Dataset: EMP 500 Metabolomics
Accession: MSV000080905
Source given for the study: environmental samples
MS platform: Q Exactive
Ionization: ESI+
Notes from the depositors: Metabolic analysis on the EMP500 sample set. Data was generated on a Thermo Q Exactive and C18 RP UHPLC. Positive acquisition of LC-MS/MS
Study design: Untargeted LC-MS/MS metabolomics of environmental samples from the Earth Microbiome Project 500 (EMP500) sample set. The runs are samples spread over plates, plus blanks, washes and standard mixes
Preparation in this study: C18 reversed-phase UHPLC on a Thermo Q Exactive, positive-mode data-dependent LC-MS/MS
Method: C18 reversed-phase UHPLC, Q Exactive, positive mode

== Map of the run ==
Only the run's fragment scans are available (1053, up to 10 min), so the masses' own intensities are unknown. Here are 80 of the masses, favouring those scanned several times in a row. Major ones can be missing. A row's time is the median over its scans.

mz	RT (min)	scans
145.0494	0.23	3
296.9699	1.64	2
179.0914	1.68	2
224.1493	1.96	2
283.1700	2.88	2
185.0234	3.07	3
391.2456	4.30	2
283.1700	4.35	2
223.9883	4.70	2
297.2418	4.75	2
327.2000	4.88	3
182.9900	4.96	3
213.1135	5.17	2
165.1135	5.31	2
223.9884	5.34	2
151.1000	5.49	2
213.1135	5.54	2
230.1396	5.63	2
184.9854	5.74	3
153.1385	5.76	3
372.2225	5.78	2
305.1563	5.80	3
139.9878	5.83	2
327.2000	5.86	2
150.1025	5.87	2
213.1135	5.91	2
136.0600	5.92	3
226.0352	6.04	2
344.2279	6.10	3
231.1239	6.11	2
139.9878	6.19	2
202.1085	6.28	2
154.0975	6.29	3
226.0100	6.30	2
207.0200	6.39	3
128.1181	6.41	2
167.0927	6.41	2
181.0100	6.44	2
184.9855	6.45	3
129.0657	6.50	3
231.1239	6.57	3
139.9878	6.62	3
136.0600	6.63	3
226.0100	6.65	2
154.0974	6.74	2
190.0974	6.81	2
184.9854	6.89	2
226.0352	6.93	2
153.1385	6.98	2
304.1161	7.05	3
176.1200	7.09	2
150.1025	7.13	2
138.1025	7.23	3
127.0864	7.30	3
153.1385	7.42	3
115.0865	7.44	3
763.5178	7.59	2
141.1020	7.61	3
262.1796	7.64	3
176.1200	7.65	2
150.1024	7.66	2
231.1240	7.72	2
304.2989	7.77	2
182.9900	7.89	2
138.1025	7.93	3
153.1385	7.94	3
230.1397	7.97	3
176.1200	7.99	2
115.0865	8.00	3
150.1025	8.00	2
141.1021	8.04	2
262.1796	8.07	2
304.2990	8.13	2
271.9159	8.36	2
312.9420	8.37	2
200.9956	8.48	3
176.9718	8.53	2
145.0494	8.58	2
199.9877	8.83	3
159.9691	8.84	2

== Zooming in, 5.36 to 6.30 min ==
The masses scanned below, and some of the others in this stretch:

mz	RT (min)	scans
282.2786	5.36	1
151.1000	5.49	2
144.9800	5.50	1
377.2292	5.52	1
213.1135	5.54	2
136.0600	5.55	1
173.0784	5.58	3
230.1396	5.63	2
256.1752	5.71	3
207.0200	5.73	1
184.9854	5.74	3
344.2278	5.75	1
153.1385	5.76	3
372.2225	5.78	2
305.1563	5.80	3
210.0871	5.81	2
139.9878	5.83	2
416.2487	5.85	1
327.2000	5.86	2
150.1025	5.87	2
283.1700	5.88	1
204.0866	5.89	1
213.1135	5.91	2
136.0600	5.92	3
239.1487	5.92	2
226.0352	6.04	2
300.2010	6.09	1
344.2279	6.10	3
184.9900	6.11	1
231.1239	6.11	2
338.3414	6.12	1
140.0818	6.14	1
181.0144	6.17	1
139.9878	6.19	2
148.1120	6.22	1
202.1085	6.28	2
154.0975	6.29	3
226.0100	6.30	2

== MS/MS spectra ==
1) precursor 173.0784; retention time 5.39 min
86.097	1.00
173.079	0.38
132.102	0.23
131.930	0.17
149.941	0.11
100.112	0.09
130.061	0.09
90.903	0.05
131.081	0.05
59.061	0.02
No formula scored well. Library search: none.

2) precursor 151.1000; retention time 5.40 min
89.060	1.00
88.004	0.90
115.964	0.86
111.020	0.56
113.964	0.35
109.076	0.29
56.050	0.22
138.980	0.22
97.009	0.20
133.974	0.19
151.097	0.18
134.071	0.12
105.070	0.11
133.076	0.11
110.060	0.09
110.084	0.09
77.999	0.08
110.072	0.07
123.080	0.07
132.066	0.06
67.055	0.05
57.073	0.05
Fragments with one fitting formula: 110.060 C6H8NO+, 105.070 C8H9+, 56.050 C3H6N+. No formula scored well. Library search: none.

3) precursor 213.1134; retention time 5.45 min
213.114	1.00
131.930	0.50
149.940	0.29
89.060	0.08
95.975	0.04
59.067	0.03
Reads as inorganic or metal-containing ion. This scan alone may not settle the call.

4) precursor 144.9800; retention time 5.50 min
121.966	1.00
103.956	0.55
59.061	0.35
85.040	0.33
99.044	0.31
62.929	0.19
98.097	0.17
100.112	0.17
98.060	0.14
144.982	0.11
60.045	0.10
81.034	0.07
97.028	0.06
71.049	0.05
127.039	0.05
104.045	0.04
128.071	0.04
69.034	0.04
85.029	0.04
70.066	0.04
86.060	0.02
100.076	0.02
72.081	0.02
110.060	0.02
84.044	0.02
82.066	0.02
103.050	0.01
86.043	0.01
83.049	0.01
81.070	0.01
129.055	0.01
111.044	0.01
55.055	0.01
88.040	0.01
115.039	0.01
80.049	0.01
Reads as inorganic or metal-containing ion. This scan alone may not settle the call.

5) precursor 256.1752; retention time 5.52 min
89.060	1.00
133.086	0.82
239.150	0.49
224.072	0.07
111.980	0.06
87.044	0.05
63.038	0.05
[M+NH4]+ of C10H22O6, probably pentaethylene glycol, OCCOCCOCCOCCOCCO.
Chance of each structure for C10H22O6 [M+NH4]+: pentaethylene glycol, OCCOCCOCCOCCOCCO (90%) | something else (10%)
Fragment ions: 239.150: C10H23O6+ (NH3 lost) | 133.086: C6H13O3+ (piece *CCOCCOCCO) | 89.060: C4H9O2+ (piece *CCOCCO) | 87.044: C4H7O2+

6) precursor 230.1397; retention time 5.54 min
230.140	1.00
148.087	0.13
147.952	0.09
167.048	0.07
Composition C12H16N5+; not identified further. This scan alone may not settle the call.

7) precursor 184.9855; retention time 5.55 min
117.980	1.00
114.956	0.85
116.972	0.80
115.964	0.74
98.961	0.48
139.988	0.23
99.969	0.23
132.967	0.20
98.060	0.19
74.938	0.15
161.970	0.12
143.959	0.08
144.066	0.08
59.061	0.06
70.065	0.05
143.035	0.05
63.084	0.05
Reads as inorganic or metal-containing ion.

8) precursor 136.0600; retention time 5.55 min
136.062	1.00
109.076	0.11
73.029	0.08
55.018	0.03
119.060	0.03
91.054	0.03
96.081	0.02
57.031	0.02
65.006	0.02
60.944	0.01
Ion formula probably C4H10NO4+. This scan alone may not settle the call.

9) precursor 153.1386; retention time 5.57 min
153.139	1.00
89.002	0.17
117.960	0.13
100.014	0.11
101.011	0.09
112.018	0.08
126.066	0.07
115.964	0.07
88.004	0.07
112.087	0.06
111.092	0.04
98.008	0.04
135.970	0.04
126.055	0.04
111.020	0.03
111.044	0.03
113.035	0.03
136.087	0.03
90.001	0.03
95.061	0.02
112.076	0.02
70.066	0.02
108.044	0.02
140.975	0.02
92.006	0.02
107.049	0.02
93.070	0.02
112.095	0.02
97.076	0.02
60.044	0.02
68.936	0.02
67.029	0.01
Ion formula probably C9H17N2+. Another ion of the same compound would help confirm this.

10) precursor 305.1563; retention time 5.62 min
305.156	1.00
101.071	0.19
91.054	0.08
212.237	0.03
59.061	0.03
Composition C12H26NaO7+; not identified further. Another ion of the same compound would help confirm this.

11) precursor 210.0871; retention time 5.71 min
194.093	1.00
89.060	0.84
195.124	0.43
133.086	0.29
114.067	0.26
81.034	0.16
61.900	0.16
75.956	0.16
Ion formula probably C9H12N3O3+.

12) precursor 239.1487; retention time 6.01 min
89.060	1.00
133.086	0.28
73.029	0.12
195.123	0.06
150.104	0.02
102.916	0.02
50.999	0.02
Composition C10H23O6+; not identified further. Likely class: Organooxygen compounds. Possibly formed in the source.
Fragment ions: 195.123: C8H19O5+ (C2H4O lost) | 133.086: C6H13O3+ (C4H10O3 lost) | 89.060: C4H9O2+ (C6H14O4 lost) | 73.029: C3H5O2+

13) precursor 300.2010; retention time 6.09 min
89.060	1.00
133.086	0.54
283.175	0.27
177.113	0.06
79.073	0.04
Hexaethylene glycol, OCCOCCOCCOCCOCCOCCO; C12H26O7, [M+NH4]+. No standard was run.
Chance of each structure for C12H26O7 [M+NH4]+: Hexaethylene glycol, OCCOCCOCCOCCOCCOCCO (94%) | something else (6%)
Fragment ions: 283.175: C12H27O7+ (NH3 lost) | 133.086: C6H13O3+ (piece *CCOCCOCCO) | 89.060: C4H9O2+ (piece *CCOCCO)

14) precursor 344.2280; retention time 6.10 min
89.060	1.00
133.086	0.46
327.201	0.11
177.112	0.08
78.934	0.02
heptaethylene glycol, OCCOCCOCCOCCOCCOCCOCCO; C14H30O8, [M+NH4]+. No standard was run.
Chance of each structure for C14H30O8 [M+NH4]+: heptaethylene glycol, OCCOCCOCCOCCOCCOCCOCCO (96%) | something else (4%)
Fragment ions: 327.201: C14H31O8+ (NH3 lost) | 177.112: C8H17O4+ (piece *CCOCCOCCOCCO) | 133.086: C6H13O3+ (piece *CCOCCOCCO) | 89.060: C4H9O2+ (piece *CCOCCO)

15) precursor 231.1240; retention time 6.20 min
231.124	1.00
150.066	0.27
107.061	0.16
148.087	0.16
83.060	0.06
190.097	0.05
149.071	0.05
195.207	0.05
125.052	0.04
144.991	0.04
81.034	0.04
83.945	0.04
Ion formula probably C12H15N4O+.
Fragment ions: 231.124: C12H15N4O+ (precursor) | 190.097: C10H12N3O+ (C2H3N lost) | 150.066: C7H8N3O+ (C5H7N lost) | 149.071: C8H9N2O+ (C4H6N2 lost) | 148.087: C8H10N3+ (C4H5NO lost) | 107.061: C6H7N2+ (C6H8N2O lost) | 83.060: C4H7N2+ (C8H8N2O lost) | 81.034: C5H5O+ (C7H10N4 lost)

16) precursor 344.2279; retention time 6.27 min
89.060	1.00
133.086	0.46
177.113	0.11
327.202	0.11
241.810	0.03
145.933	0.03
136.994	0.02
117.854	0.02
heptaethylene glycol, OCCOCCOCCOCCOCCOCCOCCO; C14H30O8, [M+NH4]+. No standard was run.
Chance of each structure for C14H30O8 [M+NH4]+: heptaethylene glycol, OCCOCCOCCOCCOCCOCCOCCO (95%) | something else (5%)
Fragment ions: 327.202: C14H31O8+ (NH3 lost) | 177.113: C8H17O4+ (piece *CCOCCOCCOCCO) | 133.086: C6H13O3+ (piece *CCOCCOCCO) | 89.060: C4H9O2+ (piece *CCOCCO)

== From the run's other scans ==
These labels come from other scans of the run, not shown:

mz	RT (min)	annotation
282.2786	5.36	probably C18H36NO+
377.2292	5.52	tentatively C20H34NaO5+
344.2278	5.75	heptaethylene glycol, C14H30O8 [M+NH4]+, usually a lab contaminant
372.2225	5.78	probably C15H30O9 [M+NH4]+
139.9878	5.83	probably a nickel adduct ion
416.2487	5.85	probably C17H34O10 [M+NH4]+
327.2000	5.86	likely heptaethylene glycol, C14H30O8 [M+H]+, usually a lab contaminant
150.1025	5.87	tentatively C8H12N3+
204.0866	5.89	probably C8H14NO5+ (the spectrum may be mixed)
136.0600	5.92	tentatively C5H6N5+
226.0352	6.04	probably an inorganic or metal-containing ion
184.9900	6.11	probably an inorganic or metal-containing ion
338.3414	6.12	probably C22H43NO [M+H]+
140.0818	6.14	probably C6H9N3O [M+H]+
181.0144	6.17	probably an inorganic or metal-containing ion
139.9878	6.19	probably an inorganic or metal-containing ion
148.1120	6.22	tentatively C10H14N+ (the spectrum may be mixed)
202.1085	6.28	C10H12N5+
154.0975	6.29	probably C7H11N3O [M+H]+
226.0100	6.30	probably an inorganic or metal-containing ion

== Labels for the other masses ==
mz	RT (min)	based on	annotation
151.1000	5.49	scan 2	no label
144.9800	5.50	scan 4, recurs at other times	probably an inorganic or metal-containing ion (perhaps background, or a peak's tail)
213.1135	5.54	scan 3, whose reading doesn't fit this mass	no label
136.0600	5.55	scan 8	tentatively C4H10NO4+
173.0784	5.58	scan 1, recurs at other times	no label (perhaps background, or a peak's tail)
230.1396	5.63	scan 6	probably C12H16N5+
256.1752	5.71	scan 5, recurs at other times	likely pentaethylene glycol, C10H22O6 [M+NH4]+, usually a lab contaminant (perhaps background, or a peak's tail)
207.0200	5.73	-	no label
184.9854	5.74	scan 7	probably an inorganic or metal-containing ion
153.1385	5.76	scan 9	tentatively C9H17N2+
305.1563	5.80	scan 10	probably C12H26NaO7+
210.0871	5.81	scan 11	tentatively C9H12N3O3+
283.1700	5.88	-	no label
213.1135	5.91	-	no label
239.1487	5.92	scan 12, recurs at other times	C10H23O6+ (perhaps background, or a peak's tail)
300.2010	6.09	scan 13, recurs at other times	Hexaethylene glycol, C12H26O7 [M+NH4]+, usually a lab contaminant (perhaps background, or a peak's tail)
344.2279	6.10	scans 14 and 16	heptaethylene glycol, C14H30O8 [M+NH4]+, usually a lab contaminant
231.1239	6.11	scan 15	tentatively C12H15N4O+